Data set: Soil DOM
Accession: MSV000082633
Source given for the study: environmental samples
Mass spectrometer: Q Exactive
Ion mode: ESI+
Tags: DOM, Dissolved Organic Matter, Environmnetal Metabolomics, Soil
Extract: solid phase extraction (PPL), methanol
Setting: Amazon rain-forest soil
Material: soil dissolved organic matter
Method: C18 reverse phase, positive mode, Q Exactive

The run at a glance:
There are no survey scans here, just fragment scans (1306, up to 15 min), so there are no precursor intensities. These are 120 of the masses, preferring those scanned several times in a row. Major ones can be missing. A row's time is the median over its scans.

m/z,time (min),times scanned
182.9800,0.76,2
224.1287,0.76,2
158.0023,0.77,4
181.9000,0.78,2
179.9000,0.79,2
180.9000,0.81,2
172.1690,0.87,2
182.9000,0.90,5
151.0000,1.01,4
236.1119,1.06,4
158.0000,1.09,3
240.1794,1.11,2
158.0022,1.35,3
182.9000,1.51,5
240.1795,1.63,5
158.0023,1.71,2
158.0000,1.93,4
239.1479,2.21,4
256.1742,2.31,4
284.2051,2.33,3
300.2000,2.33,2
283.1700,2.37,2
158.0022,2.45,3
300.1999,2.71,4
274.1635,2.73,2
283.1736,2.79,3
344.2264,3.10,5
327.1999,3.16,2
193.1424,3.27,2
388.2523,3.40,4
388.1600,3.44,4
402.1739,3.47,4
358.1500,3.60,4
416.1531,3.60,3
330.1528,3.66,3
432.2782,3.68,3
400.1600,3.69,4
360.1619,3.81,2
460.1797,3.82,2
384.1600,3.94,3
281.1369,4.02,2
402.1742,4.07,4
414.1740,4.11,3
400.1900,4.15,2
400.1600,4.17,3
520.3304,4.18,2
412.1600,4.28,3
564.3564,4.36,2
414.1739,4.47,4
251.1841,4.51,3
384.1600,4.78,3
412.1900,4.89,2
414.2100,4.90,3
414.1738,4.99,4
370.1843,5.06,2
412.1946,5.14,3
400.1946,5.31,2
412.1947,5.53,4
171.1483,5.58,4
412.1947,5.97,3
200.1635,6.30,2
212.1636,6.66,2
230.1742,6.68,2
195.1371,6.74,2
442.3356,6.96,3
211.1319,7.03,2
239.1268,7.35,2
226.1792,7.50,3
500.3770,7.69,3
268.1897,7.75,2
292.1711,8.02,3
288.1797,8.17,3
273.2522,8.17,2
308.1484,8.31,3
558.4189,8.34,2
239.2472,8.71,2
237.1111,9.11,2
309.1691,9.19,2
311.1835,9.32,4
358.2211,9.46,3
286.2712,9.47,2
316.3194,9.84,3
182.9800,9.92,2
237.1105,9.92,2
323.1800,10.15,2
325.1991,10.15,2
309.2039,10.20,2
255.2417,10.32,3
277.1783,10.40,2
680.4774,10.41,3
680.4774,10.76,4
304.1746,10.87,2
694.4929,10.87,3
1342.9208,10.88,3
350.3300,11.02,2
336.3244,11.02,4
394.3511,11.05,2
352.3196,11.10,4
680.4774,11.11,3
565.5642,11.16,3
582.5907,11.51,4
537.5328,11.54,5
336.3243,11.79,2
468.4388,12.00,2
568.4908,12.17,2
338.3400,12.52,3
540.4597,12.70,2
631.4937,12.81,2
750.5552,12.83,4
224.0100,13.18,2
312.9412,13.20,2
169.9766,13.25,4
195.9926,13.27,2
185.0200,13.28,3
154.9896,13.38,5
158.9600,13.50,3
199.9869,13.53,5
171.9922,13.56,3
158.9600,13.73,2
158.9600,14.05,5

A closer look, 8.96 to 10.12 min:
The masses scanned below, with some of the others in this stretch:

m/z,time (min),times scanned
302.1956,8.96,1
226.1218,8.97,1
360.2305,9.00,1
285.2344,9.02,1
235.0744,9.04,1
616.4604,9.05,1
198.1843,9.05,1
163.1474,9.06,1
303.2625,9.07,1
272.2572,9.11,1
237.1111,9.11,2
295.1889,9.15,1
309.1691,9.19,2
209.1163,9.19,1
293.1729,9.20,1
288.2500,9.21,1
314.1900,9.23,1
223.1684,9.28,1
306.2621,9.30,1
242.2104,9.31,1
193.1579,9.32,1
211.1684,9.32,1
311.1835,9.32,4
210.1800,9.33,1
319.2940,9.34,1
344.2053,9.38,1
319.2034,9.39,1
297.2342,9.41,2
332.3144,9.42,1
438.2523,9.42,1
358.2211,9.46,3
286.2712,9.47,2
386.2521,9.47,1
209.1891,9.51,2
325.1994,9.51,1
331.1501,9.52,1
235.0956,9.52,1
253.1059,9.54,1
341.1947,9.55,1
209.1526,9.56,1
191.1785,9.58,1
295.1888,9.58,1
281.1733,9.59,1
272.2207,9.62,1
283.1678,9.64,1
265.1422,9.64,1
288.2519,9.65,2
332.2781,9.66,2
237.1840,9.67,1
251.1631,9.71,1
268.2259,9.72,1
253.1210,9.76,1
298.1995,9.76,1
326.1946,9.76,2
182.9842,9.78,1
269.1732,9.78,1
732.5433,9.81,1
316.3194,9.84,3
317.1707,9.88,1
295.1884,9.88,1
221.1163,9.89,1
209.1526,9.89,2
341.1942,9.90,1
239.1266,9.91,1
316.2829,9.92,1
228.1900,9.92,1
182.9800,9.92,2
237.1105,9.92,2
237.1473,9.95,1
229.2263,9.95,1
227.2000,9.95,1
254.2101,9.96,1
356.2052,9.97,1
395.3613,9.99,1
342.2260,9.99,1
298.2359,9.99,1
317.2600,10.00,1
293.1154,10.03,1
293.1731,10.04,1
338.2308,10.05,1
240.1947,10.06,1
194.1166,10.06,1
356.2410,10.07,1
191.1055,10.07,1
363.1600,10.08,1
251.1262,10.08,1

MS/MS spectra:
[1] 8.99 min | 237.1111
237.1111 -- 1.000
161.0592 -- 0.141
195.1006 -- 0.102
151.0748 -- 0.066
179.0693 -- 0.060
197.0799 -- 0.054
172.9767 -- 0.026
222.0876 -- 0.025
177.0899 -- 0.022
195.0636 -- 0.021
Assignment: Likely formula C13H16O4 ([M+H]+, ion C13H17O4+).
Peaks:
m/z 151.0748 C9H11O2+
m/z 161.0592 C10H9O2+
m/z 177.0899 C11H13O2+
m/z 179.0693 C10H11O3+
m/z 195.0636 C10H11O4+
m/z 195.1006 C11H15O3+
m/z 197.0799 C10H13O4+
m/z 222.0876 C12H14O4+•
m/z 237.1111 precursor

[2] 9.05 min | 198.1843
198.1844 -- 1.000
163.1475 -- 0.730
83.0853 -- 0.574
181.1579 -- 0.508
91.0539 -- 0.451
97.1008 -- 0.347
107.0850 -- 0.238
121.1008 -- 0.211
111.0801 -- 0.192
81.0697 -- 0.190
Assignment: Level 3: related to the [M+H-H2O]+ ion of 3-hydroxylauric acid, CCCCCCCCCC(O)CC(=O)O, with +HN -O (-0.9840 Da). That gives C12H24NO+. Most simply O replaced by NH (such as acid to amide), position undetermined. The link is tentative.
Peaks:
m/z 81.0697 C6H9+
m/z 83.0853 C6H11+
m/z 97.1008 C7H13+
m/z 107.0850 C8H11+
m/z 111.0801 C7H11O+
m/z 121.1008 C9H13+
m/z 163.1475 C12H19+
m/z 181.1579 C12H21O+
m/z 198.1844 precursor

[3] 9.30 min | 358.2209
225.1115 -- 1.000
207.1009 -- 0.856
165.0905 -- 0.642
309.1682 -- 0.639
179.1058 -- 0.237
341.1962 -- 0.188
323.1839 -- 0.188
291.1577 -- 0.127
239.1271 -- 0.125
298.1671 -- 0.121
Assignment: Likely formula C18H28O6 ([M+NH4]+, ion C18H32NO6+).
Peaks:
m/z 165.0905 C10H13O2+
m/z 179.1058 C11H15O2+
m/z 225.1115 C12H17O4+
m/z 239.1271 C13H19O4+
m/z 291.1577 C17H23O4+
m/z 309.1682 C17H25O5+
m/z 323.1839 C18H27O5+

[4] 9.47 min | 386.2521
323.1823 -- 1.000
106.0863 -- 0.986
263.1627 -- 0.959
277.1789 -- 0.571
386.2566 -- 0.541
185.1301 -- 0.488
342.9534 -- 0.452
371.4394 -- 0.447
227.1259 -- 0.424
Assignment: Tentative composition C20H36NO6+. Another ion of the same compound would help confirm this.

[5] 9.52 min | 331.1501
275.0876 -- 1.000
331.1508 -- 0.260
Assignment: Composition C17H24NaO5+; not identified further.
Peaks:
m/z 275.0876 C13H16NaO5+
m/z 331.1508 precursor
Possible structures for C17H24O5 [M+Na]+ (probability):
0.14 COC(=O)C=CCCC(=O)CC1=CC(OC(C)(C)C)CC1=O
0.86 none of these

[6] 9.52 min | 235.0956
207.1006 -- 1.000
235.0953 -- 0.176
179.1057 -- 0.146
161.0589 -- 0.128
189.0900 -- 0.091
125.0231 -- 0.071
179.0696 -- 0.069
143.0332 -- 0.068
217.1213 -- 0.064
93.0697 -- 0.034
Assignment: Composition C13H15O4+; not identified further.
Peaks:
m/z 125.0231 C6H5O3+
m/z 143.0332 C6H7O4+
m/z 161.0589 C10H9O2+
m/z 179.0696 C10H11O3+
m/z 179.1057 C11H15O2+
m/z 189.0900 C12H13O2+
m/z 207.1006 C12H15O3+
m/z 235.0953 precursor

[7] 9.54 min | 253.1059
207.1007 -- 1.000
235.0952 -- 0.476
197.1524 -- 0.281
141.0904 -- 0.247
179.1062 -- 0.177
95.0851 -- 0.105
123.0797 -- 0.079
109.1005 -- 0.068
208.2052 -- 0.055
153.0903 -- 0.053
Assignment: Composition C13H17O5+; not identified further.
Peaks:
m/z 95.0851 C7H11+
m/z 109.1005 C8H13+
m/z 123.0797 C8H11O+
m/z 141.0904 C8H13O2+
m/z 153.0903 C9H13O2+
m/z 179.1062 C11H15O2+
m/z 207.1007 C12H15O3+
m/z 235.0952 C13H15O4+

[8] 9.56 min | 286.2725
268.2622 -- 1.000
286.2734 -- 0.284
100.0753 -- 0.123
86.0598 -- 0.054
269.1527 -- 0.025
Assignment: Likely formula C17H35NO2 ([M+H]+, ion C17H36NO2+).
Peaks:
m/z 86.0598 C4H8NO+
m/z 100.0753 C5H10NO+
m/z 268.2622 C17H34NO+
m/z 286.2734 precursor

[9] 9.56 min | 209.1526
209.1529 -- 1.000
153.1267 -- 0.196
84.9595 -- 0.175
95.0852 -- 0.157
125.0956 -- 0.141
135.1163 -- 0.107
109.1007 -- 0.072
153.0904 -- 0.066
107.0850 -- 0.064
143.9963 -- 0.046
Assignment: Composition C13H21O2+; not identified further.
Peaks:
m/z 95.0852 C7H11+
m/z 107.0850 C8H11+
m/z 109.1007 C8H13+
m/z 125.0956 C8H13O+
m/z 135.1163 C10H15+
m/z 153.0904 C9H13O2+
m/z 153.1267 C10H17O+
m/z 209.1529 precursor

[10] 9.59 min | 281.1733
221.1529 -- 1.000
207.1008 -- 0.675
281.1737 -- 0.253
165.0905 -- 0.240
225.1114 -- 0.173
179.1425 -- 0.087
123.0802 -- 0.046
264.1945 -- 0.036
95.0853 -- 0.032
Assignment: Likely formula C16H24O4 ([M+H]+, ion C16H25O4+).
Peaks:
m/z 123.0802 C8H11O+
m/z 165.0905 C10H13O2+
m/z 179.1425 C12H19O+
m/z 207.1008 C12H15O3+
m/z 221.1529 C14H21O2+
m/z 225.1114 C12H17O4+
m/z 281.1737 precursor

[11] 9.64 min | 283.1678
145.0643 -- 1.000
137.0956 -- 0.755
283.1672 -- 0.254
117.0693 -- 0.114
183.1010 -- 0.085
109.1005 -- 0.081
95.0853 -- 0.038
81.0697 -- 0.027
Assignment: Composition C19H23O2+; not identified further.
Peaks:
m/z 109.1005 C8H13+
m/z 117.0693 C9H9+
m/z 137.0956 C9H13O+
m/z 145.0643 C10H9O+
m/z 283.1672 precursor

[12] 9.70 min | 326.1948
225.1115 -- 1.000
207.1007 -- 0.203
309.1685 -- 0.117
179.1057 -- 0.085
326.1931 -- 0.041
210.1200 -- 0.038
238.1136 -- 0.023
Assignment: Likely formula C17H24O5 ([M+NH4]+, ion C17H28NO5+).
Peaks:
m/z 179.1057 C11H15O2+
m/z 207.1007 C12H15O3+
m/z 225.1115 C12H17O4+
m/z 309.1685 C17H25O5+
m/z 326.1931 precursor

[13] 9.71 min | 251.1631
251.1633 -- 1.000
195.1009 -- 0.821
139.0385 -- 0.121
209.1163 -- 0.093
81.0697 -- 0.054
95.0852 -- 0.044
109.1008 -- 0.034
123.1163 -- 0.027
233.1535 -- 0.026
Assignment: Composition C15H23O3+; not identified further.
Peaks:
m/z 81.0697 C6H9+
m/z 95.0852 C7H11+
m/z 109.1008 C8H13+
m/z 139.0385 C7H7O3+
m/z 195.1009 C11H15O3+
m/z 209.1163 C12H17O3+
m/z 251.1633 precursor

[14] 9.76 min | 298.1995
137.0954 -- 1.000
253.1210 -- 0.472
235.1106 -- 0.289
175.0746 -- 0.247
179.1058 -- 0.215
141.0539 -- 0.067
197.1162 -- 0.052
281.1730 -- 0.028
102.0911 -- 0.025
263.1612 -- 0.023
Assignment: Likely formula C16H24O4 ([M+NH4]+, ion C16H28NO4+).
Peaks:
m/z 137.0954 C9H13O+
m/z 141.0539 C7H9O3+
m/z 179.1058 C11H15O2+
m/z 197.1162 C11H17O3+

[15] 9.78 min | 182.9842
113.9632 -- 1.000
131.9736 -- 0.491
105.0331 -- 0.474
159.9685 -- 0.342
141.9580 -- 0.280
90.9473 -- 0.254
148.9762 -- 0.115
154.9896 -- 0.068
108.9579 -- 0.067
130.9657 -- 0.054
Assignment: Likely inorganic or metal-containing ion.

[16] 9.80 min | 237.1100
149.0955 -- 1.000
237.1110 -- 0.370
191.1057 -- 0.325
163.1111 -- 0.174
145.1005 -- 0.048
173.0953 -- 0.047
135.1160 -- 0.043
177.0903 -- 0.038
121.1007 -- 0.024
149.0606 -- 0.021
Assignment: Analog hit: 2-Methyl-3-methoxy-4-phenylbutyric acid | COC(Cc1ccccc1)C(C)C(=O)O | [M+H]+ | delta +27.9949 | +CO. So [M+H]+ of C13H16O4. The link is tentative.
Peaks:
m/z 121.1007 C9H13+
m/z 135.1160 C10H15+
m/z 145.1005 C11H13+
m/z 149.0955 C10H13O+
m/z 163.1111 C11H15O+
m/z 173.0953 C12H13O+
m/z 177.0903 C11H13O2+
m/z 191.1057 C12H15O2+
m/z 237.1110 precursor

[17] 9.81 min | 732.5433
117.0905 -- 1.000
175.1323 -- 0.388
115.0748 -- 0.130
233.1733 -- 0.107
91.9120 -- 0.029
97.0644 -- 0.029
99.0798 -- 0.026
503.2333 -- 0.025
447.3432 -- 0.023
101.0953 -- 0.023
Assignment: [M+NH4]+ of C36H74O13, probably PPG (12), CC(O)COC(C)COC(C)COC(C)COC(C)COC(C)COC(C)COC(C)COC(C)COC(C)COC(C)COC(C)CO.
Peaks:
m/z 115.0748 C6H11O2+
m/z 117.0905 C6H13O2+
m/z 175.1323 C9H19O3+
m/z 233.1733 C12H25O4+
Possible structures for C36H74O13 [M+NH4]+ (probability):
0.89 PPG (12), CC(O)COC(C)COC(C)COC(C)COC(C)COC(C)COC(C)COC(C)COC(C)COC(C)COC(C)COC(C)CO
0.11 none of these

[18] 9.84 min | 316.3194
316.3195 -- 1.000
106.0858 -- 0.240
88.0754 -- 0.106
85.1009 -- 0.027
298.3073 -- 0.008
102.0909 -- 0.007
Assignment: Composition C19H42NO2+; not identified further.
Peaks:
m/z 85.1009 C6H13+
m/z 316.3195 precursor

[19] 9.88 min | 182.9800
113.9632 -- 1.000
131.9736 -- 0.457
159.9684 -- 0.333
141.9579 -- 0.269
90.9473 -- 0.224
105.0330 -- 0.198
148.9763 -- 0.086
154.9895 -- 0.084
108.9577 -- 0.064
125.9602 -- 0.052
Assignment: Likely inorganic or metal-containing ion.

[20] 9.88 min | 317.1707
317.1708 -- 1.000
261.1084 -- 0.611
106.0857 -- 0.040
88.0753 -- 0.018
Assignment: Likely formula C17H26O4 ([M+Na]+, ion C17H26NaO4+). Another ion of the same compound would help confirm this.
Peaks:
m/z 261.1084 C13H18NaO4+
m/z 317.1708 precursor

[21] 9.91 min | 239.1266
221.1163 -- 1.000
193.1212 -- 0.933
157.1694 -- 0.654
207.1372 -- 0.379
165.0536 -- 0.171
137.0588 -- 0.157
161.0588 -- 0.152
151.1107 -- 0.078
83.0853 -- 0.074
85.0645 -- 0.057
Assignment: Likely formula C13H18O4 ([M+H]+, ion C13H19O4+).
Peaks:
m/z 83.0853 C6H11+
m/z 85.0645 C5H9O+
m/z 137.0588 C8H9O2+
m/z 151.1107 C10H15O+
m/z 161.0588 C10H9O2+
m/z 165.0536 C9H9O3+
m/z 193.1212 C12H17O2+
m/z 221.1163 C13H17O3+

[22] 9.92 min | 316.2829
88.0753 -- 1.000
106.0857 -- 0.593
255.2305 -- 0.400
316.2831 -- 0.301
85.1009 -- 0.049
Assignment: Likely N,N-bis(2-hydroxyethyl)tetradecanamide, CCCCCCCCCCCCCC(=O)N(CCO)CCO or a close isomer (C18H37NO3, [M+H]+).
Peaks:
m/z 85.1009 C6H13+
m/z 88.0753 C4H10NO+
m/z 106.0857 C4H12NO2+
m/z 255.2305 C16H31O2+
m/z 316.2831 precursor

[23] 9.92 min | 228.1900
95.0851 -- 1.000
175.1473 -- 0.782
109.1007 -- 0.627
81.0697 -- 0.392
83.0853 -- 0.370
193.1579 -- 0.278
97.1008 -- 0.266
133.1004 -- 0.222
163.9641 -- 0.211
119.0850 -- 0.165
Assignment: Not annotated.

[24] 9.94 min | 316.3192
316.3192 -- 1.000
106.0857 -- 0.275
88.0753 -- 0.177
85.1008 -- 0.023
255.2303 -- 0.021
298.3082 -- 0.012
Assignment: Composition C19H42NO2+; not identified further.
Peaks:
m/z 85.1008 C6H13+
m/z 298.3082 C19H40NO+
m/z 316.3192 precursor

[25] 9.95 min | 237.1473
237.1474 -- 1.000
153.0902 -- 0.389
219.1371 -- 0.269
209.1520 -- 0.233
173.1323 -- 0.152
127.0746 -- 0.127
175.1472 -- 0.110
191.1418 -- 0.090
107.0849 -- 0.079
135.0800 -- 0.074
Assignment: Composition C14H21O3+; not identified further.
Peaks:
m/z 107.0849 C8H11+
m/z 127.0746 C7H11O2+
m/z 135.0800 C9H11O+
m/z 153.0902 C9H13O2+
m/z 173.1323 C13H17+
m/z 175.1472 C13H19+
m/z 191.1418 C13H19O+
m/z 209.1520 C13H21O2+
m/z 219.1371 C14H19O2+
m/z 237.1474 precursor

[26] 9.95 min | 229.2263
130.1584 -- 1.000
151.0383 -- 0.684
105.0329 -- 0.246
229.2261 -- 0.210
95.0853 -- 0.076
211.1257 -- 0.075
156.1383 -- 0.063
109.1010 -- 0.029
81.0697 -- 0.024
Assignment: Likely formula C13H28N2O ([M+H]+, ion C13H29N2O+).
Peaks:
m/z 95.0853 C7H11+
m/z 130.1584 C8H20N+
m/z 156.1383 C9H18NO+
m/z 229.2261 precursor
Possible structures for C13H28N2O [M+H]+ (probability):
0.22 1,1,3-tributylurea, CCCCNC(=O)N(CCCC)CCCC
0.78 none of these

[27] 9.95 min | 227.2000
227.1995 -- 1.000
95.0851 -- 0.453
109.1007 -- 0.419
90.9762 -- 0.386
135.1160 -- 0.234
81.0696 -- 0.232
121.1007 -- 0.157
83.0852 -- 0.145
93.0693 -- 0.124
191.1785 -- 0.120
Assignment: Likely formula C14H26O2 ([M+H]+, ion C14H27O2+).
Peaks:
m/z 81.0696 C6H9+
m/z 83.0852 C6H11+
m/z 93.0693 C7H9+
m/z 95.0851 C7H11+
m/z 109.1007 C8H13+
m/z 121.1007 C9H13+
m/z 191.1785 C14H23+
m/z 227.1995 precursor

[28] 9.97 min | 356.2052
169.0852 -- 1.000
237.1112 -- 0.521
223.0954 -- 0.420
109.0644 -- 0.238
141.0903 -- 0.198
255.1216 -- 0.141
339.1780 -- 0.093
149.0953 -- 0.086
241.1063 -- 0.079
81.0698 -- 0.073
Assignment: Likely formula C18H26O6 ([M+NH4]+, ion C18H30NO6+).
Peaks:
m/z 81.0698 C6H9+
m/z 109.0644 C7H9O+
m/z 141.0903 C8H13O2+
m/z 149.0953 C10H13O+
m/z 169.0852 C9H13O3+
m/z 223.0954 C12H15O4+
m/z 237.1112 C13H17O4+
m/z 241.1063 C12H17O5+
m/z 255.1216 C13H19O5+
m/z 339.1780 C18H27O6+

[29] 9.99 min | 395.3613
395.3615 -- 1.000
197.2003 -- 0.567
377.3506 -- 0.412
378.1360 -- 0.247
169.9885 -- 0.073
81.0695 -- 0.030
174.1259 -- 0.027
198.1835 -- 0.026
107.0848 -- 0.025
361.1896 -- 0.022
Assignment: Tentative composition C24H47N2O2+.
Peaks:
m/z 81.0695 C6H9+
m/z 107.0848 C8H11+
m/z 197.2003 C12H25N2+
m/z 198.1835 C12H24NO+
m/z 377.3506 C24H45N2O+
m/z 395.3615 precursor
Possible structures for C24H46N2O2 [M+H]+ (probability):
0.35 1,14-diazacyclohexacosane-2,15-dione, O=C1CCCCCCCCCCCNC(=O)CCCCCCCCCCCN1
0.65 none of these

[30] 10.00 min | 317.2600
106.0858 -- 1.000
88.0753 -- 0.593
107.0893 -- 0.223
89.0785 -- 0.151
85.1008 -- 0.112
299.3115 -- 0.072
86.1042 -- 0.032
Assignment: Fragments with one fitting formula: 106.0858 C4H12NO2+, 88.0753 C4H10NO+, 85.1008 C6H13+.

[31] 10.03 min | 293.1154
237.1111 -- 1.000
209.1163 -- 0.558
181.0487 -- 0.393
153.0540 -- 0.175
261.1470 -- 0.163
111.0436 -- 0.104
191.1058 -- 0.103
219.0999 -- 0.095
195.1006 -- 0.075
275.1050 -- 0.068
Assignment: Tentative composition C19H17O3+. This scan alone may not settle the call. Some main peaks are unassigned, so the spectrum may be mixed.

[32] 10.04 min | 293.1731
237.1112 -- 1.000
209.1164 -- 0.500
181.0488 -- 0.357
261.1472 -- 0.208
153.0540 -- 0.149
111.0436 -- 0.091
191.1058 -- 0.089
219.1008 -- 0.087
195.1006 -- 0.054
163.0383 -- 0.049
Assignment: Likely formula C17H24O4 ([M+H]+, ion C17H25O4+).
Peaks:
m/z 111.0436 C6H7O2+
m/z 153.0540 C8H9O3+
m/z 163.0383 C9H7O3+
m/z 181.0488 C9H9O4+
m/z 191.1058 C12H15O2+
m/z 195.1006 C11H15O3+
m/z 209.1164 C12H17O3+
m/z 219.1008 C13H15O3+
m/z 237.1112 C13H17O4+
m/z 261.1472 C16H21O3+

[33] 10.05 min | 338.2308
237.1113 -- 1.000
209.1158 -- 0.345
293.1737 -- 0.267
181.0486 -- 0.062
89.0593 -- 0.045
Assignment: Tentative composition C19H32NO4+.
Peaks:
m/z 181.0486 C9H9O4+
m/z 209.1158 C12H17O3+
m/z 237.1113 C13H17O4+
m/z 293.1737 C17H25O4+

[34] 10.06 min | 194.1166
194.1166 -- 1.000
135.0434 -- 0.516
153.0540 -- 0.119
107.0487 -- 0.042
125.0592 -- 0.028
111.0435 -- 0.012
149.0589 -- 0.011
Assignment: Composition C11H16NO2+; not identified further.
Peaks:
m/z 107.0487 C7H7O+
m/z 125.0592 C7H9O2+
m/z 135.0434 C8H7O2+
m/z 194.1166 precursor

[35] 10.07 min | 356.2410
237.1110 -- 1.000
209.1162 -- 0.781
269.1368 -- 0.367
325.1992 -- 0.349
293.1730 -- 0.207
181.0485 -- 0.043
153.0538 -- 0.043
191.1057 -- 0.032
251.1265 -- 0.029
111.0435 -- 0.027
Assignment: Tentative composition C19H34NO5+. Another ion of the same compound would help confirm this.
Peaks:
m/z 153.0538 C8H9O3+
m/z 181.0485 C9H9O4+
m/z 209.1162 C12H17O3+
m/z 269.1368 C14H21O5+
m/z 293.1730 C17H25O4+
m/z 325.1992 C18H29O5+

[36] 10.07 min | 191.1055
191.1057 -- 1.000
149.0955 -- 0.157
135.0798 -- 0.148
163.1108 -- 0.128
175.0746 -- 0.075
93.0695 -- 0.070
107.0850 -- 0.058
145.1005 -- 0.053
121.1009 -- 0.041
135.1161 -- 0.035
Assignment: Composition C12H15O2+; not identified further.
Peaks:
m/z 93.0695 C7H9+
m/z 107.0850 C8H11+
m/z 121.1009 C9H13+
m/z 135.0798 C9H11O+
m/z 135.1161 C10H15+
m/z 145.1005 C11H13+
m/z 149.0955 C10H13O+
m/z 163.1108 C11H15O+
m/z 175.0746 C11H11O2+
m/z 191.1057 precursor

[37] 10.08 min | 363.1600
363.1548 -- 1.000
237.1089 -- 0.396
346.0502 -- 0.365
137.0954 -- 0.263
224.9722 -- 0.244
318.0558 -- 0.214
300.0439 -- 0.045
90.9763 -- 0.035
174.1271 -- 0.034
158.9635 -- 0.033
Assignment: Fragments with one fitting formula: 137.0954 C9H13O+.

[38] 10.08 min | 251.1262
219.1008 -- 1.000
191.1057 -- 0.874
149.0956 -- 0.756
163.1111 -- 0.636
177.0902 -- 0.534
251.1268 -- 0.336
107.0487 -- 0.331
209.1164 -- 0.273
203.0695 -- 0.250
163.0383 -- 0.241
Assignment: Likely formula C14H18O4 ([M+H]+, ion C14H19O4+).
Peaks:
m/z 107.0487 C7H7O+
m/z 149.0956 C10H13O+
m/z 163.0383 C9H7O3+
m/z 163.1111 C11H15O+
m/z 177.0902 C11H13O2+
m/z 191.1057 C12H15O2+
m/z 203.0695 C12H11O3+
m/z 209.1164 C12H17O3+
m/z 219.1008 C13H15O3+
m/z 251.1268 precursor

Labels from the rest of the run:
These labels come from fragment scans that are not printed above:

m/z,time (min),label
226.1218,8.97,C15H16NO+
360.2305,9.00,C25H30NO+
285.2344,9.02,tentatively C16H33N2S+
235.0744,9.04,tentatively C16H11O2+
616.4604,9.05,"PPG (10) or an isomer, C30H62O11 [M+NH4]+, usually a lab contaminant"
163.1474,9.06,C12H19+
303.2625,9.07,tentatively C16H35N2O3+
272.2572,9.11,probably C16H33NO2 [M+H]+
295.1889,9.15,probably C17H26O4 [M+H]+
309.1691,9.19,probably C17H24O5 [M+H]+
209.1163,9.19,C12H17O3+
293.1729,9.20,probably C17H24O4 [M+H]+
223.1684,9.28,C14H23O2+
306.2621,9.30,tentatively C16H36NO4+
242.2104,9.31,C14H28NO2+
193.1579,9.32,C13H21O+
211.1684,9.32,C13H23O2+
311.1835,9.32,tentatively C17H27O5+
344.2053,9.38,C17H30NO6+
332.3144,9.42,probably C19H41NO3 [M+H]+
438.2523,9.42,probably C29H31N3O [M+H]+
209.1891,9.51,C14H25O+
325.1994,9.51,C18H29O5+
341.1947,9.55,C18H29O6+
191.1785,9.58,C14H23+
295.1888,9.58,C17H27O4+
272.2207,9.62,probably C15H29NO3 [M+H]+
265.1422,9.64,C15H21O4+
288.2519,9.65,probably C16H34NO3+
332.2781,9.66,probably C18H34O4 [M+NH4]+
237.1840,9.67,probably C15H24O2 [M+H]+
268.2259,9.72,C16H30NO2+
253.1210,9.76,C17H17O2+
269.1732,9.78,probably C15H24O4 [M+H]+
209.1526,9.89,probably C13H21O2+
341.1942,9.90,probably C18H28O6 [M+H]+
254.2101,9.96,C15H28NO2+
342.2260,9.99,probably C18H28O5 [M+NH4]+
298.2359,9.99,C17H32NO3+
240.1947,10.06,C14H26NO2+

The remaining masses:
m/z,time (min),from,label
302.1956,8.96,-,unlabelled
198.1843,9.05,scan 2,C12H24NO+
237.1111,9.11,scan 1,probably C13H16O4 [M+H]+
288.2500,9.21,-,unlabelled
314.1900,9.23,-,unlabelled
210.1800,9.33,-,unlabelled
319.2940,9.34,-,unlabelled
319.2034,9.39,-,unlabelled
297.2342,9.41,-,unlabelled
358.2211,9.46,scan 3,probably C18H28O6 [M+NH4]+
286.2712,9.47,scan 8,probably C17H35NO2 [M+H]+
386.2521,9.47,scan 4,tentatively C20H36NO6+
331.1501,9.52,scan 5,C17H24NaO5+
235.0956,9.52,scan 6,C13H15O4+
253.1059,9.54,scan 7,C13H17O5+
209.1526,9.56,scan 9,C13H21O2+
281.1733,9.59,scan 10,probably C16H24O4 [M+H]+
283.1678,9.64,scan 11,C19H23O2+
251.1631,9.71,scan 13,C15H23O3+
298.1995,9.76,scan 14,probably C16H24O4 [M+NH4]+
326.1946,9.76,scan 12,probably C17H24O5 [M+NH4]+
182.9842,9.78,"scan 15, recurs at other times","probably an inorganic or metal-containing ion (perhaps background, or a peak's tail)"
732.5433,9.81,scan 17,"likely PPG (12), C36H74O13 [M+NH4]+, usually a lab contaminant"
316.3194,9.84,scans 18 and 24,C19H42NO2+
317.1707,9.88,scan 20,probably C17H26O4 [M+Na]+
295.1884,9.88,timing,probably [M+H]+ of the molecule that gives 317.1707 (C17H26O4)
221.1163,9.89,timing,probably [M+H-H2O]+ of the molecule that gives 239.1266 (C13H18O4)
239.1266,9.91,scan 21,probably C13H18O4 [M+H]+
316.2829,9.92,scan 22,"likely N,N-bis(2-hydroxyethyl)tetradecanamide or an isomer, C18H37NO3 [M+H]+, usually a lab contaminant"
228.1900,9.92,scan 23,unlabelled
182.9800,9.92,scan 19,probably an inorganic or metal-containing ion
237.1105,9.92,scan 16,probably C13H16O4 [M+H]+
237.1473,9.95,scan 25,C14H21O3+
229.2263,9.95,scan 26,probably C13H28N2O [M+H]+
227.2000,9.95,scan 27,probably C14H26O2 [M+H]+
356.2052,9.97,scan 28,probably C18H26O6 [M+NH4]+
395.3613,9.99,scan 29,tentatively C24H47N2O2+
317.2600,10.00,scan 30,unlabelled
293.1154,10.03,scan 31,tentatively C19H17O3+ (the spectrum may be mixed)
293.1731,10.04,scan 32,probably C17H24O4 [M+H]+
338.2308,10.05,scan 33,tentatively C19H32NO4+
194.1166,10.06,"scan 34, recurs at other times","C11H16NO2+ (perhaps background, or a peak's tail)"
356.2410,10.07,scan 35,tentatively C19H34NO5+
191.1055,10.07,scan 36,C12H15O2+
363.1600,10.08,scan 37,unlabelled
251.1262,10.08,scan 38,probably C14H18O4 [M+H]+

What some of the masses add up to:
- At 9.88 min, 2 masses probably come from one molecule, C17H26O4: 317.1707 [M+Na]+ and 295.1884 [M+H]+.
- At 9.91 min, 2 masses probably come from one molecule, C13H18O4: 239.1266 [M+H]+ and 221.1163 [M+H-H2O]+.